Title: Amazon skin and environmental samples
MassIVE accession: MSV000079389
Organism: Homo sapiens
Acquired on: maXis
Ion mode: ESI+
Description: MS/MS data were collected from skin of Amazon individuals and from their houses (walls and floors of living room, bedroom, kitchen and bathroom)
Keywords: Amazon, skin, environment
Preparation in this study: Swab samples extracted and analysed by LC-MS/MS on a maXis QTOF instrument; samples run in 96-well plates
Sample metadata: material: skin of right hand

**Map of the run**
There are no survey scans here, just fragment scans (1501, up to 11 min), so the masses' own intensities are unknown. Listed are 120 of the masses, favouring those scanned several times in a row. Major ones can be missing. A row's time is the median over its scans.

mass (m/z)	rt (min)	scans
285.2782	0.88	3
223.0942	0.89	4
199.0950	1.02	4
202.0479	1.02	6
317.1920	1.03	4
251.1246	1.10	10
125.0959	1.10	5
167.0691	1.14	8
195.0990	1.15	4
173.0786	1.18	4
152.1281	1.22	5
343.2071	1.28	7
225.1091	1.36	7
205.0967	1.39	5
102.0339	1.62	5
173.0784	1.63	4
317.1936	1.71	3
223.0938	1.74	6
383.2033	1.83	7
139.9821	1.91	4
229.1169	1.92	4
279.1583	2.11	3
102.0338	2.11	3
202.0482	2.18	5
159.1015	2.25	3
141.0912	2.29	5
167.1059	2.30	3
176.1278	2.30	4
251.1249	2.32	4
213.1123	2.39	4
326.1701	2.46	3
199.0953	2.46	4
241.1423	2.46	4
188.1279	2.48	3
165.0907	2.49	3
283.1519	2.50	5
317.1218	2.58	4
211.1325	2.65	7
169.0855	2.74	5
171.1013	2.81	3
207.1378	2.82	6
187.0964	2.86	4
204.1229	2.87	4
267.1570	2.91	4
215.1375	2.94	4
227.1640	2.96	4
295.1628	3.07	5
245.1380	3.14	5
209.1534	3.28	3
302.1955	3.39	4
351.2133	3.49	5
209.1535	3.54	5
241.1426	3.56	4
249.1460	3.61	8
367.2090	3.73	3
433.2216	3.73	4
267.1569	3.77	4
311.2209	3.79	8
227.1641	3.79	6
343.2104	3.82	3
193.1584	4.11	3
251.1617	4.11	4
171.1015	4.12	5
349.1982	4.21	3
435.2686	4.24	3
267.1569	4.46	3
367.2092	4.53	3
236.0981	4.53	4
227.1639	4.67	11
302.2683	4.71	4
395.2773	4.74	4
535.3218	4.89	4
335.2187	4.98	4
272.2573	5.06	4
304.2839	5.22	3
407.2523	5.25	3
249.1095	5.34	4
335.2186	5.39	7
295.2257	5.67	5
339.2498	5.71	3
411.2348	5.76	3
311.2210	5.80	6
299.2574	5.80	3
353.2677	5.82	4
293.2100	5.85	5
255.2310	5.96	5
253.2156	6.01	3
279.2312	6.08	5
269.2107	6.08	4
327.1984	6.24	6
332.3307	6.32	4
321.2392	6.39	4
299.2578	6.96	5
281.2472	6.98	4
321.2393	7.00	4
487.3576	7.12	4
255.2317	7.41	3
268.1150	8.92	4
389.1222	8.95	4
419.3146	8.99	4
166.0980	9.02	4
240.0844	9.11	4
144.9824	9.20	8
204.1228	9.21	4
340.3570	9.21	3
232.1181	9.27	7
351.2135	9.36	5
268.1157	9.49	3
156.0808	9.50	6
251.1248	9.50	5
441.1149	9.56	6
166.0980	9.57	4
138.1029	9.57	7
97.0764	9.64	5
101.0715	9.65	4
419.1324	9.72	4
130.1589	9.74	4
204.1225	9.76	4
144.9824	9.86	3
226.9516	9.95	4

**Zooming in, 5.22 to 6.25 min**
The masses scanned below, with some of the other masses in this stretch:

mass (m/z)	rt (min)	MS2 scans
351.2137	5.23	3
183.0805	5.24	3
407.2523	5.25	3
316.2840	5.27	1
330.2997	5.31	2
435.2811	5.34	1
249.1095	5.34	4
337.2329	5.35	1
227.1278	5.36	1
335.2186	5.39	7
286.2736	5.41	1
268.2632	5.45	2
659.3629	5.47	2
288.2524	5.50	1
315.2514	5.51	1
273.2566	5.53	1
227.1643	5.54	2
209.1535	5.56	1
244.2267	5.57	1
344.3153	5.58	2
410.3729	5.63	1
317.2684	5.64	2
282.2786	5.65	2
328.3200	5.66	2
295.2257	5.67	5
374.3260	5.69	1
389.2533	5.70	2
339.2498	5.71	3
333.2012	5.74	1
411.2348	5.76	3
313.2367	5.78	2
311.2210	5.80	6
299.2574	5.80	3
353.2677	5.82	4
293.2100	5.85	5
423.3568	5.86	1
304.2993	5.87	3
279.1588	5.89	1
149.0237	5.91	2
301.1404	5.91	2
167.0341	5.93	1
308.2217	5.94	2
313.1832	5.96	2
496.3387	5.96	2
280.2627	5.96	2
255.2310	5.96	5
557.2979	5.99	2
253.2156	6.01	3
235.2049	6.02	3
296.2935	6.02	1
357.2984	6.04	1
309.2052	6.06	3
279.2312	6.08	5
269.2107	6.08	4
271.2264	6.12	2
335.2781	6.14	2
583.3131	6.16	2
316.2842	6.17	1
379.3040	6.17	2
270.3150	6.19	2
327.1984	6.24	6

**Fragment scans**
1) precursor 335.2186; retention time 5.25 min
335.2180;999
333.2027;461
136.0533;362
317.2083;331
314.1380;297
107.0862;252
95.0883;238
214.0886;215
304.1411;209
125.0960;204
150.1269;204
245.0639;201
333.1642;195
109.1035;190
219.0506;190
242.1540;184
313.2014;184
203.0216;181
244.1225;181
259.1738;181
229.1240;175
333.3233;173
Ion formula probably C18H32NaO4+. This scan alone may not settle the call. Much of the strong signal is not assigned to this ion.

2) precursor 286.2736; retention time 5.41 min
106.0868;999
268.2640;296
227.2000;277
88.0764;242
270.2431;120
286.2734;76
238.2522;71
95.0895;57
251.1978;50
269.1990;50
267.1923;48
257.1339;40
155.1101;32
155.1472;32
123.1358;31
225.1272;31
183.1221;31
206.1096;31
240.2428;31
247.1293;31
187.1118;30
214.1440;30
The ion is C17H36NO2+. (p = 0.99).
Candidates for C17H35NO2 [M+H]+, with the chance of each:
- 2-[2-hydroxyethyl(tridec-1-enyl)amino]ethanol, CCCCCCCCCCCC=CN(CCO)CCO: 23%
- something else: 77%

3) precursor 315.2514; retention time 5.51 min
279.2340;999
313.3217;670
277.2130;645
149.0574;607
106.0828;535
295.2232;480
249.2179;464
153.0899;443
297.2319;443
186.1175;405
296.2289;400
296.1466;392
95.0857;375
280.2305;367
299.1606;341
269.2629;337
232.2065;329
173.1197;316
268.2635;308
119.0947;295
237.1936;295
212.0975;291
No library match. No formula scored well. By mass alone: 95.0857 C7H11+.

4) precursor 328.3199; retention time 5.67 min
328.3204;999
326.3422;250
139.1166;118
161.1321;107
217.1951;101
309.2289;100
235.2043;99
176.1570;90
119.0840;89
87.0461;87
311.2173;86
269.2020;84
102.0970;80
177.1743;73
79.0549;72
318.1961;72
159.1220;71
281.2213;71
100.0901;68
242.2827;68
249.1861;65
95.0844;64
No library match. No formula scored well. By mass alone: 79.0549 C6H7+.

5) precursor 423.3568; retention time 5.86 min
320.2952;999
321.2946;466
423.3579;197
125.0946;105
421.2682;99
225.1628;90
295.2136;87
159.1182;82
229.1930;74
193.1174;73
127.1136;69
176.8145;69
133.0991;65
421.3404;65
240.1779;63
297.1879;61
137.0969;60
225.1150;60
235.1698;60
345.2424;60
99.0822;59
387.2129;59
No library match. No formula scored well. By mass alone: 137.0969 C9H13O+.

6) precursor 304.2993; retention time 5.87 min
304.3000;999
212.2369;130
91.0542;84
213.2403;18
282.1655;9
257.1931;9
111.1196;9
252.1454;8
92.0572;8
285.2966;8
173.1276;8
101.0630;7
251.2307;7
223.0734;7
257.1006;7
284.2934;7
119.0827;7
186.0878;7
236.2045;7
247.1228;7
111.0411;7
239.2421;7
The ion is C21H38N+. (p = 0.99) Class: Benzene and substituted derivatives.

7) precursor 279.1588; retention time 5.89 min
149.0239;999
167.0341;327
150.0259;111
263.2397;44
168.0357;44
[M+H]+ of C16H22O4; best candidate, uncertain: MEHP, CCCCC(CC)COC(=O)c1ccccc1C(=O)O. (p = 0.63). Class: Benzene and substituted derivatives.
Candidates for C16H22O4 [M+H]+, with the chance of each:
- MEHP, CCCCC(CC)COC(=O)c1ccccc1C(=O)O: 63%
- Octyl hydrogen phthalate, CCCCCCCCOC(=O)c1ccccc1C(=O)O: 4%
- something else: 33%

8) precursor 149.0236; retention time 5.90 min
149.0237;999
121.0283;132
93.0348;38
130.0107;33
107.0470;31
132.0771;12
The ion is C8H5O3+. May be an in-source fragment. (p = 1.00)

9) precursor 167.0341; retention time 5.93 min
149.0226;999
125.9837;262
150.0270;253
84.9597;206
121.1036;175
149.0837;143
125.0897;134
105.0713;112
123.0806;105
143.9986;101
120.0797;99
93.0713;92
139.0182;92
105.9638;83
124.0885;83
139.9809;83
Ion formula probably C8H7O4+. May be an in-source fragment.

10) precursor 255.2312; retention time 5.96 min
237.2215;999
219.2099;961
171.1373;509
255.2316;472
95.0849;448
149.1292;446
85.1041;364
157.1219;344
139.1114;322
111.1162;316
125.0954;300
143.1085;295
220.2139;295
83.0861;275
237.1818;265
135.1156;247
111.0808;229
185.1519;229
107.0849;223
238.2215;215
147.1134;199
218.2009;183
The ion is C16H31O2+. (p = 0.98)

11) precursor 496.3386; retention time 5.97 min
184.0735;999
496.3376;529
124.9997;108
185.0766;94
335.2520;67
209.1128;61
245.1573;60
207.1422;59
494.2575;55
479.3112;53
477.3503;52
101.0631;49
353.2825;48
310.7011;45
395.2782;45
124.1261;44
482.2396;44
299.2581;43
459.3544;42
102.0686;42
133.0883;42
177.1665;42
Ion formula probably C24H51NO7P+. (p = 0.81)

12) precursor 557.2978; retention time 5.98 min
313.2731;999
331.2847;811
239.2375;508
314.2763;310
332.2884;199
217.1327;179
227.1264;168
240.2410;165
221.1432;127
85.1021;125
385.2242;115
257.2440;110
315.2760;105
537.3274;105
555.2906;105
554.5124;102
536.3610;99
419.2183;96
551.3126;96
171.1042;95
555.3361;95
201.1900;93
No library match. No formula scored well. By mass alone: 85.1021 C6H13+.

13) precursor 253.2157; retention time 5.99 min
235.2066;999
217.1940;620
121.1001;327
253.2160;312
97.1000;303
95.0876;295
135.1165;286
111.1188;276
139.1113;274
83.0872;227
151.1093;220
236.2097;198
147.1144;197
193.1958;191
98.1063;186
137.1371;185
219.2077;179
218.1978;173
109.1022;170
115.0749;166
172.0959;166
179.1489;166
The ion is C16H29O2+. This scan alone may not settle the call.

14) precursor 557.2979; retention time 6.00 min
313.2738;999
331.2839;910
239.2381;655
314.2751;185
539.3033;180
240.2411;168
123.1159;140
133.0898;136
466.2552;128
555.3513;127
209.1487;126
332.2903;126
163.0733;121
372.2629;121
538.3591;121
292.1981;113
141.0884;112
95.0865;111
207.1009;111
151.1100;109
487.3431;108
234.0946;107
A weak lead: SQMG 16:0, C25H48O11S, [M+H]+. (p = 0.57)

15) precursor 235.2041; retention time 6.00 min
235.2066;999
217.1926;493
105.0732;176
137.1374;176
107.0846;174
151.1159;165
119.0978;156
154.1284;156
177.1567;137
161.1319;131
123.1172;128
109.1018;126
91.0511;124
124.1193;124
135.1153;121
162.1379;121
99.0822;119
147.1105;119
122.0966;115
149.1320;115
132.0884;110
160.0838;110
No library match. No formula scored well. Neutral losses: H2O to 217.1926. By mass alone: 161.1319 C12H17+, 149.1320 C11H17+, 123.1172 C9H15+.

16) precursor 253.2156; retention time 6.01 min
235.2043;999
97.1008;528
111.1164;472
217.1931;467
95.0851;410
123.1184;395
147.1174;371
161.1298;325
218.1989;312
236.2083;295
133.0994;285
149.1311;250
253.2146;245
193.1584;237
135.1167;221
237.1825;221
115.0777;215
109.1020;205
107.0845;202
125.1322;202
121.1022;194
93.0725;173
The ion is C16H29O2+. (p = 0.99)

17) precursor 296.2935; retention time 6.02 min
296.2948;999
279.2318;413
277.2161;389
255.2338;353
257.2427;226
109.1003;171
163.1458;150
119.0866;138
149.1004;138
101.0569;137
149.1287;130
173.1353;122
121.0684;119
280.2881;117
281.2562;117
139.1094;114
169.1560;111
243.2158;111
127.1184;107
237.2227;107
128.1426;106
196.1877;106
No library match. No formula scored well. By mass alone: 128.1426 C8H18N+.

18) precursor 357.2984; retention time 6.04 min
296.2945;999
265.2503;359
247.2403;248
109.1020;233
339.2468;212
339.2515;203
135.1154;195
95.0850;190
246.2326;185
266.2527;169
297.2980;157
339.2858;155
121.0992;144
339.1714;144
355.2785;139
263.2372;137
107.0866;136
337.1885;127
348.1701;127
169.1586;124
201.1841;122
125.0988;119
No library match. No formula scored well. Neutral losses: H2O to 339.2858. By mass alone: 109.1020 C8H13+, 107.0866 C8H11+, 95.0850 C7H11+.

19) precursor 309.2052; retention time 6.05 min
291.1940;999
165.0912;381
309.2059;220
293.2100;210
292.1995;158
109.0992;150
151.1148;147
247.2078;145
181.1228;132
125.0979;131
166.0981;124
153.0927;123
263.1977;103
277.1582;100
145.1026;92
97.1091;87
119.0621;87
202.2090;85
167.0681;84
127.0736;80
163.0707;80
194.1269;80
Ion formula probably C18H29O4+. (p = 0.59).
Candidates for C18H28O4 [M+H]+, with the chance of each:
- C=CCC1OC2OC3(C)CCC4C(C)CCC(C1C)C24OO3: 10%
- something else: 90%

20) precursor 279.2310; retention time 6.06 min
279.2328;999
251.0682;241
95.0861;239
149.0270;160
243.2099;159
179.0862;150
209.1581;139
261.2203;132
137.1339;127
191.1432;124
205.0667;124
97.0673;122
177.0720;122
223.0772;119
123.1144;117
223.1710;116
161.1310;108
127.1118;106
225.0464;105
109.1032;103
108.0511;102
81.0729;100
The ion is C18H31O2+. This scan alone may not settle the call.

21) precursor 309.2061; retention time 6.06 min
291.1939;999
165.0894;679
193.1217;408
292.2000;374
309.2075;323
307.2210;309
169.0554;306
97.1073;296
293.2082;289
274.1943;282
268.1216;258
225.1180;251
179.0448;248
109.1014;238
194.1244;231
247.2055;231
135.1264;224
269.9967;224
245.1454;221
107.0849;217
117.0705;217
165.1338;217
The ion is C18H29O4+. Much of the strong signal is not assigned to this ion.

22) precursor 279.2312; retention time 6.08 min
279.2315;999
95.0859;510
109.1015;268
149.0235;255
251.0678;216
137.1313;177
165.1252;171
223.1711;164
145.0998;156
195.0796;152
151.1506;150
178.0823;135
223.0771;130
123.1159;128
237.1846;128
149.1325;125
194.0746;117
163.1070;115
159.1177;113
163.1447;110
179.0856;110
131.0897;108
A weak lead: FA 18:3, C18H30O2, [M+H]+.

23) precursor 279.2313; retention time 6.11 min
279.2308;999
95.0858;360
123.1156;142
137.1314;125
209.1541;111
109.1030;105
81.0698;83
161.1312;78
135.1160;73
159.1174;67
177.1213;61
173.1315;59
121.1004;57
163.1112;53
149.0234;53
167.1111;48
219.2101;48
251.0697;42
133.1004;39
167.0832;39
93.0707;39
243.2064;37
The ion is C18H31O2+. (p = 1.00) Class: Fatty Acyls.

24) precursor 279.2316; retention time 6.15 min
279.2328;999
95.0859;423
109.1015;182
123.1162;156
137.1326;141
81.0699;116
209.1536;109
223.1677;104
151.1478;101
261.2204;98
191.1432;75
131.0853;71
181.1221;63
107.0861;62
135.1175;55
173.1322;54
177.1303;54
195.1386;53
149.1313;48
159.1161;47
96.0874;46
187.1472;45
Likely the lipid FA 18:3 (C18H30O2, [M+H]+). (p = 0.80)

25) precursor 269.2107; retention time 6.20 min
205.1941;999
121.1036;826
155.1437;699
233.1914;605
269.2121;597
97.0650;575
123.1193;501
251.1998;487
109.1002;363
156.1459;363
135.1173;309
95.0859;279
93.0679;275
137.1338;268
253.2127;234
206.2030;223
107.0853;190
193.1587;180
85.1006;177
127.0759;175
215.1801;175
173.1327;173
The ion is C16H29O3+. (p = 0.99)

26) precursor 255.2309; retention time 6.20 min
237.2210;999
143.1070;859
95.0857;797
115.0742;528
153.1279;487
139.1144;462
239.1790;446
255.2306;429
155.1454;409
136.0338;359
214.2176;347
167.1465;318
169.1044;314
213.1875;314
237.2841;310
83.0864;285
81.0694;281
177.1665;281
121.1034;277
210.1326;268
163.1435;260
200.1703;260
Ion formula probably C16H31O2+. Much of the strong signal is not assigned to this ion.

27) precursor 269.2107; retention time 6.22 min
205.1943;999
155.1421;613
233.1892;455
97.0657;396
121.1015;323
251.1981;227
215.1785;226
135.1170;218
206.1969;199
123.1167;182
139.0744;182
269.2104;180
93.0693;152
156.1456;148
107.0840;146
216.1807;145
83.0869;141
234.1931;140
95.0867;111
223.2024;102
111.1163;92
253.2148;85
The ion is C16H29O3+. (p = 0.99)

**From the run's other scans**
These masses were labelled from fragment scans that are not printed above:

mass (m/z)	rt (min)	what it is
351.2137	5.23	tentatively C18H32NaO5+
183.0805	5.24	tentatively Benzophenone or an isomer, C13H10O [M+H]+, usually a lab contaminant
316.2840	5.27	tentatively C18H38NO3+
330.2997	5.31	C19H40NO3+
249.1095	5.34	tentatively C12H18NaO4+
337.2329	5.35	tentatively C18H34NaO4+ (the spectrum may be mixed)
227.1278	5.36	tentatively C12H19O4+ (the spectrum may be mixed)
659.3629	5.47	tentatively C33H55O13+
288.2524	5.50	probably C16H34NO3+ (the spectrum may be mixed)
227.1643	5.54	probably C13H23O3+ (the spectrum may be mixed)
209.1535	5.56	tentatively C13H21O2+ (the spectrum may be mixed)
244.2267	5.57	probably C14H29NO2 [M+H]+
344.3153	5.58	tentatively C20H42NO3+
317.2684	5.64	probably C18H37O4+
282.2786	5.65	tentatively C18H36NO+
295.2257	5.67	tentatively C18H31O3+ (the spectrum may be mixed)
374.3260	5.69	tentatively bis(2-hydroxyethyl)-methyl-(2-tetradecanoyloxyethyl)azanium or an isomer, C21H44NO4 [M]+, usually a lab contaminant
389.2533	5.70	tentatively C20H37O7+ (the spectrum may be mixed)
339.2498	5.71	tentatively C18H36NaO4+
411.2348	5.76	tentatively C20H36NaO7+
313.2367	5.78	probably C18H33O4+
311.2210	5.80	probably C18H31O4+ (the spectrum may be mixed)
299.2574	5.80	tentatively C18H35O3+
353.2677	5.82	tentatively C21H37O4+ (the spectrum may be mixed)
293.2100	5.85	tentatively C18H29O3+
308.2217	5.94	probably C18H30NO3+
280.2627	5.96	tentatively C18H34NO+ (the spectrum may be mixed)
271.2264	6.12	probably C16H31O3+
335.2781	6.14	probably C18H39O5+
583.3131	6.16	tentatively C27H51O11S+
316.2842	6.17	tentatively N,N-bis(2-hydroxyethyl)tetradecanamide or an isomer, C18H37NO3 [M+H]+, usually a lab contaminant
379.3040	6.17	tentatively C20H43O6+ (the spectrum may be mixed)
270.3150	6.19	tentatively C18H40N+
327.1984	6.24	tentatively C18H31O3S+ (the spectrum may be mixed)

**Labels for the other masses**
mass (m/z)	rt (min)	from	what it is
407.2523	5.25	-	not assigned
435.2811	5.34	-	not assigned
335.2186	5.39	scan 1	tentatively C18H32NaO4+ (the spectrum may be mixed)
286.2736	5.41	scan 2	C17H36NO2+
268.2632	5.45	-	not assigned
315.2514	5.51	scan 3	not assigned
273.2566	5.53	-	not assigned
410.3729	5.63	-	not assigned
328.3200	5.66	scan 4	not assigned
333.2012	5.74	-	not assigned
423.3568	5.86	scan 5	not assigned
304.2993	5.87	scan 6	C21H38N+
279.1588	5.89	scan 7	tentatively MEHP, C16H22O4 [M+H]+, usually a lab contaminant
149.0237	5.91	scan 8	C8H5O3+
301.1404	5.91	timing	probably [M+Na]+ of the molecule that gives 279.1588 (tentatively MEHP), usually a lab contaminant
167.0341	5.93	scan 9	tentatively C8H7O4+
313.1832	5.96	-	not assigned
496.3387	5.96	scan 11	tentatively C24H51NO7P+
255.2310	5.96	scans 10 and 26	C16H31O2+
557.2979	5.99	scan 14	tentatively SQMG 16:0, C25H48O11S [M+H]+
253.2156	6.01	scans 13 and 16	probably C16H29O2+
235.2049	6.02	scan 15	not assigned
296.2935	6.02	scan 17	not assigned
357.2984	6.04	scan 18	not assigned
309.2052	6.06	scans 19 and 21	tentatively C18H29O4+
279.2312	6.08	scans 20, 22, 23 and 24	likely FA 18:3, C18H30O2 [M+H]+
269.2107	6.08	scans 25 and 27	C16H29O3+

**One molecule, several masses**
- At 5.89 min, 2 masses probably come from one molecule, tentatively MEHP (C16H22O4), usually a lab contaminant: 279.1588 [M+H]+ and 301.1404 [M+Na]+.